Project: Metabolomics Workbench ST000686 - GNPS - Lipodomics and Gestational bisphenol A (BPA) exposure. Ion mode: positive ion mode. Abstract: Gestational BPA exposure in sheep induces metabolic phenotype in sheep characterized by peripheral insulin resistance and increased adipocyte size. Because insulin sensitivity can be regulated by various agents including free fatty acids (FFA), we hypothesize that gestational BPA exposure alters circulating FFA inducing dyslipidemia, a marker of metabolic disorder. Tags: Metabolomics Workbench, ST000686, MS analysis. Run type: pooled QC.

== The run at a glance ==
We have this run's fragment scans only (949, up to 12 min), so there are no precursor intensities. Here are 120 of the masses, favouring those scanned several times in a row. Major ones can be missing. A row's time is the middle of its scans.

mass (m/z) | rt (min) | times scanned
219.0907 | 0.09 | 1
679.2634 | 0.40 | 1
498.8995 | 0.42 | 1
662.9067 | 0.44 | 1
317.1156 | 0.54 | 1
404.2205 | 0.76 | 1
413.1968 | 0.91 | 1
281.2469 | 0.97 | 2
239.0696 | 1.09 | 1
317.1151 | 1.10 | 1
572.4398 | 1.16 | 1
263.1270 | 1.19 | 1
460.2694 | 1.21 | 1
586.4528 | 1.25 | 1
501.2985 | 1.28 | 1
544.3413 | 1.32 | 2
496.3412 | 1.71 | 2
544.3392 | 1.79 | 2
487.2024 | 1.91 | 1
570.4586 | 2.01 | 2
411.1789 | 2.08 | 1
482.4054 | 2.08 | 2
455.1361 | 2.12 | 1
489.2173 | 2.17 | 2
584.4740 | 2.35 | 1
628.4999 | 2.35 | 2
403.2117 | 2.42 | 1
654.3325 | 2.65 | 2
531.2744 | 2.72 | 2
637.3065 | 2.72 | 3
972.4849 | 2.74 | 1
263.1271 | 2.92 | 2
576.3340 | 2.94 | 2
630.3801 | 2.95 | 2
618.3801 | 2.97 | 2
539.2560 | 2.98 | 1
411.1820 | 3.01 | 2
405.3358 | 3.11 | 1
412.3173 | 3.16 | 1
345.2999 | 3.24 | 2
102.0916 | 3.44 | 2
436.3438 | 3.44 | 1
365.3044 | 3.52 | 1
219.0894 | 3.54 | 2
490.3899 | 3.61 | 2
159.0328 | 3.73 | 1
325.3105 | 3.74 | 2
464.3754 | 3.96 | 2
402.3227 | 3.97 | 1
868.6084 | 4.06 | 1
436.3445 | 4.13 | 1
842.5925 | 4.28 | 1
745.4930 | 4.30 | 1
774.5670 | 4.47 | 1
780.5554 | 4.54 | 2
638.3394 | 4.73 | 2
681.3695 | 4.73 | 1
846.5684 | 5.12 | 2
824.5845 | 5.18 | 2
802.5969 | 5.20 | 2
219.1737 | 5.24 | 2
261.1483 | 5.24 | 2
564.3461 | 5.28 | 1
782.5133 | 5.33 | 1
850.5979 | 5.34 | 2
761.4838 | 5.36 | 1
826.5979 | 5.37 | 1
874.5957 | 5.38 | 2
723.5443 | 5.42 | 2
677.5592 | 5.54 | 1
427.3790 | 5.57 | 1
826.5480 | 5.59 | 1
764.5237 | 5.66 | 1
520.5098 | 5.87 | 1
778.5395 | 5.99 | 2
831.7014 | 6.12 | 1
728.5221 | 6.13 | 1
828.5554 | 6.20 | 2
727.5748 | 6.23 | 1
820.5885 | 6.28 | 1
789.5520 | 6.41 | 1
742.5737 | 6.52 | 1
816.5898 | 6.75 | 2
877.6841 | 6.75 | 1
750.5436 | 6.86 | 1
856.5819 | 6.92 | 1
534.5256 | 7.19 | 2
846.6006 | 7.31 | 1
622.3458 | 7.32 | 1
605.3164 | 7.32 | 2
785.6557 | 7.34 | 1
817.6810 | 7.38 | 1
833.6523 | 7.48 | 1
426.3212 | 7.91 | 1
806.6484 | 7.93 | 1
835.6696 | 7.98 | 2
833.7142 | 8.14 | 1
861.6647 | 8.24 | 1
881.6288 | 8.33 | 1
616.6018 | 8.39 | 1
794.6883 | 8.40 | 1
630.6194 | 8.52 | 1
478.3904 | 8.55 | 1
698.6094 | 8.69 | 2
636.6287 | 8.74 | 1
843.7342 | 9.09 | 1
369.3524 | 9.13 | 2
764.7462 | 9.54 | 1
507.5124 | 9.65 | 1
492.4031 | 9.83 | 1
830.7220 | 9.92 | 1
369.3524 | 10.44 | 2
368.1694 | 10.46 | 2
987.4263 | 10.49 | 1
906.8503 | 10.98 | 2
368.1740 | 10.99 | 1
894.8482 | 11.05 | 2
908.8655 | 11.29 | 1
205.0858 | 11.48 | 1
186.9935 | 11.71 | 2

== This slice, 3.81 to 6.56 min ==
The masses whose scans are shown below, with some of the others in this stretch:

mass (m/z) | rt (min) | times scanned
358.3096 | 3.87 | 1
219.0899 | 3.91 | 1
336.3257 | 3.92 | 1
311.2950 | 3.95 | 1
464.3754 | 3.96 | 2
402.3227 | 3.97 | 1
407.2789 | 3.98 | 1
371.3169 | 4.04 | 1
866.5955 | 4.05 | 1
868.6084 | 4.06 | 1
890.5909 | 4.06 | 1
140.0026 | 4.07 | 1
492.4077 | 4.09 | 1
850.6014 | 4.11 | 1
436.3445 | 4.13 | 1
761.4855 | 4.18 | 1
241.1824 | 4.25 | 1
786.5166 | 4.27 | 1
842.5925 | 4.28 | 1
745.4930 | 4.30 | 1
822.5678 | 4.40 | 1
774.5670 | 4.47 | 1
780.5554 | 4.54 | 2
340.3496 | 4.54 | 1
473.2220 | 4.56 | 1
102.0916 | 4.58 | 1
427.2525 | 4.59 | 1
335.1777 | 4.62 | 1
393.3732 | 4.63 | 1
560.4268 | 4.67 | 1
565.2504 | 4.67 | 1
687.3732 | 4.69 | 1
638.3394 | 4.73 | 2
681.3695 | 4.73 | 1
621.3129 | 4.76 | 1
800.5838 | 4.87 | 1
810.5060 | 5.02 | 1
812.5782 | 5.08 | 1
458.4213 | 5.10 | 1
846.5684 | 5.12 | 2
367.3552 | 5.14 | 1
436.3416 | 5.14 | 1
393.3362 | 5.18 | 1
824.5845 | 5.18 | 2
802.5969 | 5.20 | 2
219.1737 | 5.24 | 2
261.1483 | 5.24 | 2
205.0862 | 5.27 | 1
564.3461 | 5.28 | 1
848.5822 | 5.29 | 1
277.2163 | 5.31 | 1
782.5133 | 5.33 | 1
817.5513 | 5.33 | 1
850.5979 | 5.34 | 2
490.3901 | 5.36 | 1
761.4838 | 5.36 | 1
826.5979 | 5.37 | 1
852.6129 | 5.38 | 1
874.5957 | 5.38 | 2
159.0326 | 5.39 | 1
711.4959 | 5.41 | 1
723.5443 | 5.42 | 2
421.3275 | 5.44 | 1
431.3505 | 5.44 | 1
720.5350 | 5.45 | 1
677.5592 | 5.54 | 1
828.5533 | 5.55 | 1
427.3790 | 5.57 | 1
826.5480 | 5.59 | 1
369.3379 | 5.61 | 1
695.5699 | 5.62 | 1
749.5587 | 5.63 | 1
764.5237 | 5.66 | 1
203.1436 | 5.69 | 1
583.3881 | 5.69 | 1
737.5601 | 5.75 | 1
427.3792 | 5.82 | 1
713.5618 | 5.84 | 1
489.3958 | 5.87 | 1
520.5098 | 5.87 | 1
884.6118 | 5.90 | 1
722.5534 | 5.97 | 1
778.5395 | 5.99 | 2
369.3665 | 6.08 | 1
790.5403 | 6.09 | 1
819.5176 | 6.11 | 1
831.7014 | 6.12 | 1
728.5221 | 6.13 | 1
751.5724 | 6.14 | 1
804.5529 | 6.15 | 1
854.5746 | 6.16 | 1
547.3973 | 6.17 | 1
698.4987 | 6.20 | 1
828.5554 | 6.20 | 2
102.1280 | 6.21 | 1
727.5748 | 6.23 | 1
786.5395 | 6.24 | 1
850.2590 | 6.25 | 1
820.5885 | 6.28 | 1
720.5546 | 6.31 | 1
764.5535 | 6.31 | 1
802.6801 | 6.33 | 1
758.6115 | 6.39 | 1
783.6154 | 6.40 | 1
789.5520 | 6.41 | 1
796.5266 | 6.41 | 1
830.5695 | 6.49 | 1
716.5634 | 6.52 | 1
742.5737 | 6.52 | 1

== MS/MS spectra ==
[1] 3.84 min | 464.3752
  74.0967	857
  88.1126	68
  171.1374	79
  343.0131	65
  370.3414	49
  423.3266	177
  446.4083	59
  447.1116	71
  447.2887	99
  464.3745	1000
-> Best ion formula, uncertain: C28H50NO4+.

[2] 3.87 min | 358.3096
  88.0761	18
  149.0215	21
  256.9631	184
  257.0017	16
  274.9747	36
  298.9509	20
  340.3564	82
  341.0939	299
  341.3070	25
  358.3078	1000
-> Best ion formula, uncertain: C22H41NNaO+. This ion alone may not settle the call.

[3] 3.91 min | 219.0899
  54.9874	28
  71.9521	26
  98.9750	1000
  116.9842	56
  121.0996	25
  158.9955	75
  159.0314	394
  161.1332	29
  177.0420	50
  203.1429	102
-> Reads as metal adduct ion.

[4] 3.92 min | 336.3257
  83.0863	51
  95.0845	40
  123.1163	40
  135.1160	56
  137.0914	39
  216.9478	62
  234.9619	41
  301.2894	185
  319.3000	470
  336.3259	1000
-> Best ion formula, uncertain: C22H42NO+. A better scan would help confirm this.

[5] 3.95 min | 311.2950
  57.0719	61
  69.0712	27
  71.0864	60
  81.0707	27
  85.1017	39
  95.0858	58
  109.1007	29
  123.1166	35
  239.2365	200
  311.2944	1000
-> Ion formula C20H39O2+; adduct and structure open.

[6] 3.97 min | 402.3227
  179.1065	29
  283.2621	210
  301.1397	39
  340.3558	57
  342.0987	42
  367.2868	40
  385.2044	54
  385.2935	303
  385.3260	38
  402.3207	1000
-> Best ion formula, uncertain: C22H44NO5+.

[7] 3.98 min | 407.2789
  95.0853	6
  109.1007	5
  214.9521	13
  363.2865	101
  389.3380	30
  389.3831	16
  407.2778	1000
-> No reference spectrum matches. Tentative formulas, best first: C24H39O5+ 0.14. Precursor loses CO2 to 363.2865.

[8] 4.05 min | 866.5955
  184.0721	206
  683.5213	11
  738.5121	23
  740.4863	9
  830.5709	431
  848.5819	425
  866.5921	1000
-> Tentatively the lipid PC 40:6;O2 (C48H84NO10P, [M+H]+).

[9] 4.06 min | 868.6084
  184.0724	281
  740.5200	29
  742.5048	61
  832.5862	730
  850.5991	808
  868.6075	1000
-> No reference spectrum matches. No confident formula. Precursor loses H2O to 850.5991, 2 H2O to 832.5862.

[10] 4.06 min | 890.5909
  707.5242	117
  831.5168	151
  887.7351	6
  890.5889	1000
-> C48H86NNaO10P+; most likely C48H86NO10P as [M+Na]+. No structure assigned.
Ranked candidates for C48H86NO10P [M+Na]+:
  PC(20:0/PGJ2), CCCCCCCCCCCCCCCCCCCC(=O)OCC(COP(=O)([O-])OCC[N+](C)(C)C)OC(=O)CCCC=CCC1C=CC(=O)C1C=CC(O)CCCCC 0.22
  CCCCCC=CCC1OC1CCCCCCCC(=O)OCC(COP(=O)([O-])OCC[N+](C)(C)C)OC(=O)CCCCCCCCCCc1oc(CCCCC)c(C)c1C 0.07
  CCCCCC=CCC1OC1CCCCCCCC(=O)OC(COC(=O)CCCCCCCCCCc1oc(CCCCC)c(C)c1C)COP(=O)([O-])OCC[N+](C)(C)C 0.06
  none of these 0.65

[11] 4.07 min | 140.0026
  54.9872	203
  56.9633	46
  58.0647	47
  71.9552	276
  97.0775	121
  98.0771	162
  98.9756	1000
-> Reads as inorganic or metal-containing ion.

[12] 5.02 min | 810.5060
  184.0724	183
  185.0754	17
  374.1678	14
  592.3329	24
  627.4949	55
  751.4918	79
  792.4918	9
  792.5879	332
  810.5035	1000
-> Precursor ion composition C47H73NO8P+; no structure assigned.

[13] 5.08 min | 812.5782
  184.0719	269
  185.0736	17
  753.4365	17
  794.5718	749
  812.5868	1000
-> C45H83NO9P+; most likely C45H82NO9P as [M+H]+. No structure assigned.

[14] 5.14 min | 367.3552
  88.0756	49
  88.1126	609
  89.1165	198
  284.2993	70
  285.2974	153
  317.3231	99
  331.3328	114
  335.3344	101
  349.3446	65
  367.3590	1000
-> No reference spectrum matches. No confident formula. Precursor loses H2O to 349.3446, 2 H2O to 331.3328. By mass alone: 88.1126 C5H14N+, 88.0756 C4H10NO+.

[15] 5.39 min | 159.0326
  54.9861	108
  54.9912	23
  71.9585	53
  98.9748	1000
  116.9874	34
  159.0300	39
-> Reads as inorganic or metal-containing ion.

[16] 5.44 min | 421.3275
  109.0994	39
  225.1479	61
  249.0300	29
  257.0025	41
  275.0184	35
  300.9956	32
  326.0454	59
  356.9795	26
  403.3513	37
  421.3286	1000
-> Ion formula C24H46NaO4+; adduct and structure open. This ion alone may not settle the call.

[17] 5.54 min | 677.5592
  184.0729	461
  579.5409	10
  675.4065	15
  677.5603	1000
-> [M+H]+ of SM 32:0;O2, C37H77N2O6P (rule-based lipid annotation). Only the total of carbons and double bonds is known.

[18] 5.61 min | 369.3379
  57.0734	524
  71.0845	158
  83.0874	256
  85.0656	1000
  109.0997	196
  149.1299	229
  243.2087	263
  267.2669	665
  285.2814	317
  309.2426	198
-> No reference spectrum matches. No confident formula. By mass alone: 71.0845 C5H11+.

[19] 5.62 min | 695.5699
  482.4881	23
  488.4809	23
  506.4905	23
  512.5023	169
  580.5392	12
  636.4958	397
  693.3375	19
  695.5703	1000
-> Best ion formula, uncertain: C37H80N2O7P+. This ion alone may not settle the call.

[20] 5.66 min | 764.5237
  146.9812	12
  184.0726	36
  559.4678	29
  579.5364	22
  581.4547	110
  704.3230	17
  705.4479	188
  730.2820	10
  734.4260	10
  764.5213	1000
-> C41H76NNaO8P+; most likely C41H76NO8P as [M+Na]+. No structure assigned.

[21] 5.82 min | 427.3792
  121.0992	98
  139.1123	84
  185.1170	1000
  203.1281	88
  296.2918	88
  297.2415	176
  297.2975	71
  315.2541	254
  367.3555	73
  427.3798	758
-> C26H51O4+; most likely C26H50O4 as [M+H]+. No structure assigned.

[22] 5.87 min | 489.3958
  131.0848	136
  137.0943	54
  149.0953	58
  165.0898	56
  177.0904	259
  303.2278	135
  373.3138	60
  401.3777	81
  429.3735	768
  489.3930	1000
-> Ion formula C31H53O4+; adduct and structure open.

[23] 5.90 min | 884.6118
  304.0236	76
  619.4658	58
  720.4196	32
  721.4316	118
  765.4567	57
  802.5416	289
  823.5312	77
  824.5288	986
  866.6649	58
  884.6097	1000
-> Tentatively the lipid Hex2Cer 34:1;O2 (C46H87NO13, [M+Na]+). This ion alone may not settle the call.

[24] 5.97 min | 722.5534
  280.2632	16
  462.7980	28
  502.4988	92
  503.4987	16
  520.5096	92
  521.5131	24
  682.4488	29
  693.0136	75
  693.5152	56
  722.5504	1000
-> Best ion formula, uncertain: C40H78NNaO6P+. This ion alone may not settle the call.

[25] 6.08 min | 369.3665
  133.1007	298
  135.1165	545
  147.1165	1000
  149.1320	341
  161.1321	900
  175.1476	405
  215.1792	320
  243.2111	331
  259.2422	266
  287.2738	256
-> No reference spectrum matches. No confident formula.

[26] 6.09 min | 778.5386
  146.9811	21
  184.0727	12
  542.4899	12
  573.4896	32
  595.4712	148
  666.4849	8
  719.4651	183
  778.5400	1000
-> Best ion formula, uncertain: C42H78NNaO8P+.

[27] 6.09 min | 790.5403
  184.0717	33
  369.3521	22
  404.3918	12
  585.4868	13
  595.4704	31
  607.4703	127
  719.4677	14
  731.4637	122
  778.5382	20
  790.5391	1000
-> Best ion formula, uncertain: C43H78NNaO8P+. This ion alone may not settle the call.

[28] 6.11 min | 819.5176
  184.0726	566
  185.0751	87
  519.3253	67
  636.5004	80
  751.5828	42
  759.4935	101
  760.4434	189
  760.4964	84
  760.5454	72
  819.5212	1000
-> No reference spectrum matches. No confident formula. Precursor loses C3H9N to 760.4434, C2H4O2 to 759.4935.

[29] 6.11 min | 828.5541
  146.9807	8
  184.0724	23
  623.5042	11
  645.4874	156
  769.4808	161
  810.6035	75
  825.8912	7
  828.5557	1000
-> C46H80NNaO8P+; most likely C46H80NO8P as [M+Na]+. No structure assigned.

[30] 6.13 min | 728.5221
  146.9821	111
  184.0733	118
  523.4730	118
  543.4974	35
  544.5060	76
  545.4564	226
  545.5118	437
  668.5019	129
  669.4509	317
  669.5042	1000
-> Likely the lipid PC 30:0 (C38H76NO8P, [M+Na]+). This ion alone may not settle the call.

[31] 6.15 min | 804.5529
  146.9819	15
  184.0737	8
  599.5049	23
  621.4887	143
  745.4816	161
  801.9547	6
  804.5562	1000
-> C44H80NNaO8P+; most likely C44H80NO8P as [M+Na]+. No structure assigned.

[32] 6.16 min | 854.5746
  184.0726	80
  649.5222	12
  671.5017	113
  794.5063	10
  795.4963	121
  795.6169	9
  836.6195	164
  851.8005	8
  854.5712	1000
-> Ion formula C48H82NNaO8P+; adduct and structure open.

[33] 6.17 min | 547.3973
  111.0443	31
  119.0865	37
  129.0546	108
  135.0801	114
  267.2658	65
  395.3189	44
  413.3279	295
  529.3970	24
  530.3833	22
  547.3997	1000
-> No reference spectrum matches. Tentative formulas, best first: C33H55O6+ 0.22; C28H55N2O8+ 0.08. By mass alone: 119.0865 C9H11+.

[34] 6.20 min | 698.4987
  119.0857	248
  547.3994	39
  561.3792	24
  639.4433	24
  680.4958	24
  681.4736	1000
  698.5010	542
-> Best ion formula, uncertain: C42H68NO7+.
Ranked candidates for C42H64O7 [M+NH4]+:
  CCCCCCCCCCCCCCCCCC(=O)OCC(O)C1OC(c2ccc(C)c(C)c2)OC2COC(c3ccc(C)c(C)c3)OC21 0.14
  none of these 0.86

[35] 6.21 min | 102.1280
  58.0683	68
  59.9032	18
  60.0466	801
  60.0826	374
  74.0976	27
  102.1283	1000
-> Best ion formula, uncertain: C6H16N+.

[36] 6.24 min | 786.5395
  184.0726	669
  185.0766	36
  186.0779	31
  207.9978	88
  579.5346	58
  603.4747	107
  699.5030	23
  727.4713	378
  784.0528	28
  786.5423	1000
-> Best ion formula, uncertain: C44H78NNaO7P+. A better scan would help confirm this.

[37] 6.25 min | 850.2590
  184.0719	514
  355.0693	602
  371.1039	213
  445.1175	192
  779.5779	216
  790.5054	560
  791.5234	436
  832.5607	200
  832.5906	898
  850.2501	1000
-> Reads as siloxane background ion. A better scan would help confirm this.

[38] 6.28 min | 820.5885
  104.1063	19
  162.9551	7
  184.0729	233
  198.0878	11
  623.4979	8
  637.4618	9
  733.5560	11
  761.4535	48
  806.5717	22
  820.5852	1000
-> Best ion formula, uncertain: C47H83NO8P+.

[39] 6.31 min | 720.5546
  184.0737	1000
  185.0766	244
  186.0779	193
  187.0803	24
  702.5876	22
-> phosphatidylcholine; PC 31:0; C39H78NO8P; [M+H]+.

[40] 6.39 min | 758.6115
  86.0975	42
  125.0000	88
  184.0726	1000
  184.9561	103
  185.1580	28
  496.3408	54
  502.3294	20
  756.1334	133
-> Precursor ion composition C43H85NO7P+; no structure assigned.

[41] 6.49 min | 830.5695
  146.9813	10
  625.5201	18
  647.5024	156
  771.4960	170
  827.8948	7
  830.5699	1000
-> C46H82NNaO8P+; most likely C46H82NO8P as [M+Na]+. No structure assigned.

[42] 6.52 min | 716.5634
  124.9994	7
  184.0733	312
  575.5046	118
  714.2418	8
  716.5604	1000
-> C40H79NO7P+; most likely C40H78NO7P as [M+H]+. No structure assigned.

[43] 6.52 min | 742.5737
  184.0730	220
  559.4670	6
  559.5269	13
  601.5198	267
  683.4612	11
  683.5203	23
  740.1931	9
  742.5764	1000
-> [M+H]+ of PC O-34:3, C42H80NO7P (rule-based lipid annotation).

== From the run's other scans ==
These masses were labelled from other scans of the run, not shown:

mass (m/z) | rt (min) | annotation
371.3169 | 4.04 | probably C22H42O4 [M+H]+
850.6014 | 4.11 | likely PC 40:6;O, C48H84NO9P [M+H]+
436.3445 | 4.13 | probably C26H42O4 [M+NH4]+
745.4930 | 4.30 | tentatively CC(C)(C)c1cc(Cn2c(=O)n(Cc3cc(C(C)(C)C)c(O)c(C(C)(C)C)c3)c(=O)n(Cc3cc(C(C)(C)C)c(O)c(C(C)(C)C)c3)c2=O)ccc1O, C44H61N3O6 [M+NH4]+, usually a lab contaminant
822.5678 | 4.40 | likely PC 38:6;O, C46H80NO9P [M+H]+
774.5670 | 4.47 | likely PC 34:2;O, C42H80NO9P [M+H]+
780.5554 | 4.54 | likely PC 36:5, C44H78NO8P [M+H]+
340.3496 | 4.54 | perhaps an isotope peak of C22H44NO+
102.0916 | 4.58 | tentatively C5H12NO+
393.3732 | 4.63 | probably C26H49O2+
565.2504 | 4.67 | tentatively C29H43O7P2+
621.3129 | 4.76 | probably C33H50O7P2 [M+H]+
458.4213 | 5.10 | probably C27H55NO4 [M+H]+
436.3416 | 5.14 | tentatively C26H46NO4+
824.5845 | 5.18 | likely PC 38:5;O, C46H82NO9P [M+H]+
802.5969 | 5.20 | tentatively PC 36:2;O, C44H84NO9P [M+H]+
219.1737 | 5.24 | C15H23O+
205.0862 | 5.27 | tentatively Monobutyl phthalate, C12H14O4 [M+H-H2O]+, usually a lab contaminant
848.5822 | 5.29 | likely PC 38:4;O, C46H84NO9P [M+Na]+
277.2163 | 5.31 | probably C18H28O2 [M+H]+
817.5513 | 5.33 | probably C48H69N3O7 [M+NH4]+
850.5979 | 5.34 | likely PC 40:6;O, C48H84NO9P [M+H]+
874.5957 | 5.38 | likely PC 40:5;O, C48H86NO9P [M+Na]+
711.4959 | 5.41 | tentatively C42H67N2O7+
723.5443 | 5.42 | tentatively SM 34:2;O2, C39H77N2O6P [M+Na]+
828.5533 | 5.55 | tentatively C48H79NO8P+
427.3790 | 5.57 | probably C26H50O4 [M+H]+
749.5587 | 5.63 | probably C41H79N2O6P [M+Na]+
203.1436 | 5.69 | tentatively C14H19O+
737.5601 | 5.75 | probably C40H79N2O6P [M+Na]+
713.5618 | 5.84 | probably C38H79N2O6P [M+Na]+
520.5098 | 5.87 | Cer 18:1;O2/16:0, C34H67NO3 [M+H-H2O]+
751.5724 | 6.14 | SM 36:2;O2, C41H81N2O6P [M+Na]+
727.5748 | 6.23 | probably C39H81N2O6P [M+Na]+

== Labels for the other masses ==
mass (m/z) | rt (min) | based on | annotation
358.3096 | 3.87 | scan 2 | tentatively C22H41NNaO+
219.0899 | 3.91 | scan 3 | probably a metal adduct ion
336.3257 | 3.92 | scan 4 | tentatively C22H42NO+
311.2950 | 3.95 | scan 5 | C20H39O2+
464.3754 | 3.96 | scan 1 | tentatively C28H50NO4+
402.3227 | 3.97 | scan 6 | tentatively C22H44NO5+
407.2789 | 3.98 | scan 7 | unlabelled
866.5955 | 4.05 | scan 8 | tentatively PC 40:6;O2, C48H84NO10P [M+H]+
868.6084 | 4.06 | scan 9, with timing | probably [M+H]+ of the molecule that gives 890.5909 (C48H86NO10P)
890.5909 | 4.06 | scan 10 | probably C48H86NO10P [M+Na]+
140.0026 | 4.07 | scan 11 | probably an inorganic or metal-containing ion
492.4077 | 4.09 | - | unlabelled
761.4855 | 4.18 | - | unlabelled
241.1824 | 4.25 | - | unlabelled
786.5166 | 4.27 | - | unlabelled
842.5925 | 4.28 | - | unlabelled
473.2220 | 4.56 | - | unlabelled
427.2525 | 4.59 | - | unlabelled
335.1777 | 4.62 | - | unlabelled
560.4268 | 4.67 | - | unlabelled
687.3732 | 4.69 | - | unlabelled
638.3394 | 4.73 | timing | probably [M+NH4]+ of the molecule that gives 621.3129 (C33H50O7P2)
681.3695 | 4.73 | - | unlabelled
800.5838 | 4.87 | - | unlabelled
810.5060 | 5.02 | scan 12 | C47H73NO8P+
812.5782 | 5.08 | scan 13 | probably C45H82NO9P [M+H]+
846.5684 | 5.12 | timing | probably [M+Na]+ of the molecule that gives 824.5845 (likely PC 38:5;O)
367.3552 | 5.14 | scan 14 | unlabelled
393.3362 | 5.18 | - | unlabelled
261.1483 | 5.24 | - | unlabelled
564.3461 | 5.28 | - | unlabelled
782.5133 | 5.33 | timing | probably [M+H-H2O]+ of the molecule that gives 817.5513 (C48H69N3O7)
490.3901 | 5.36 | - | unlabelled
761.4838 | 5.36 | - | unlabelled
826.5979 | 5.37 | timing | probably [M+H]+ of the molecule that gives 848.5822 (likely PC 38:4;O)
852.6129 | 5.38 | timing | probably [M+H]+ of the molecule that gives 874.5957 (likely PC 40:5;O)
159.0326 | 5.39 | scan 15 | probably an inorganic or metal-containing ion
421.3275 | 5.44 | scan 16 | probably C24H46NaO4+
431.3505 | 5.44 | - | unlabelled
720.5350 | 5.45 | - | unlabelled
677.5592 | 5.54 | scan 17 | SM 32:0;O2, C37H77N2O6P [M+H]+
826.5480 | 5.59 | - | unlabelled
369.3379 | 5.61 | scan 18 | unlabelled
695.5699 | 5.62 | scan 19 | tentatively C37H80N2O7P+
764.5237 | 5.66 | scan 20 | probably C41H76NO8P [M+Na]+
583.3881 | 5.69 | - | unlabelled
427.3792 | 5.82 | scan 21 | probably C26H50O4 [M+H]+
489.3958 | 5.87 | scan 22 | C31H53O4+
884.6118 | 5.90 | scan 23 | tentatively Hex2Cer 34:1;O2, C46H87NO13 [M+Na]+
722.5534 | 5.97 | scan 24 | tentatively C40H78NNaO6P+
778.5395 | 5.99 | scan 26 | tentatively C42H78NNaO8P+
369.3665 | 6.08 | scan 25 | unlabelled
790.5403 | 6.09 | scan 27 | tentatively C43H78NNaO8P+
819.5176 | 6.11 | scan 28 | unlabelled
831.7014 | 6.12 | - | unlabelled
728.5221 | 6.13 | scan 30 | likely PC 30:0, C38H76NO8P [M+Na]+
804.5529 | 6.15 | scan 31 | probably C44H80NO8P [M+Na]+
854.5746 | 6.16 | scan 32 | C48H82NNaO8P+
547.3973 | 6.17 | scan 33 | unlabelled
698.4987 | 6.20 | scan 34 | tentatively C42H68NO7+
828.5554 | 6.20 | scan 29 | probably C46H80NO8P [M+Na]+
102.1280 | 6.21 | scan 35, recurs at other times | tentatively C6H16N+ (perhaps background, or a peak's tail)
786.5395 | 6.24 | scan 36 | tentatively C44H78NNaO7P+
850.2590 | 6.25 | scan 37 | probably a siloxane background ion
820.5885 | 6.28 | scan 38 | tentatively C47H83NO8P+
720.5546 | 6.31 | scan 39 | PC 31:0, C39H78NO8P [M+H]+
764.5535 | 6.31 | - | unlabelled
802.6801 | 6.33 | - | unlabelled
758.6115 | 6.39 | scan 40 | C43H85NO7P+
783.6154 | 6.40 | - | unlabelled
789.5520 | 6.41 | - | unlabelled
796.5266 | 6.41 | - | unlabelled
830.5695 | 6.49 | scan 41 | probably C46H82NO8P [M+Na]+
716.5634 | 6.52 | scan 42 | probably C40H78NO7P [M+H]+
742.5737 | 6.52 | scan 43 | PC O-34:3, C42H80NO7P [M+H]+

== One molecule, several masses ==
- At 4.06 min, 2 masses probably come from one molecule, C48H86NO10P: 890.5909 [M+Na]+ and 868.6084 [M+H]+.
- At 4.76 min, 2 masses probably come from one molecule, C33H50O7P2: 621.3129 [M+H]+ and 638.3394 [M+NH4]+.
- At 5.18 min, 2 masses probably come from one molecule, likely PC 38:5;O (C46H82NO9P): 824.5845 [M+H]+ and 846.5684 [M+Na]+.
- At 5.29 min, 2 masses probably come from one molecule, likely PC 38:4;O (C46H84NO9P): 848.5822 [M+Na]+ and 826.5979 [M+H]+.
- At 5.33 min, 2 masses probably come from one molecule, C48H69N3O7: 817.5513 [M+NH4]+ and 782.5133 [M+H-H2O]+.
- At 5.38 min, 2 masses probably come from one molecule, likely PC 40:5;O (C48H86NO9P): 874.5957 [M+Na]+ and 852.6129 [M+H]+.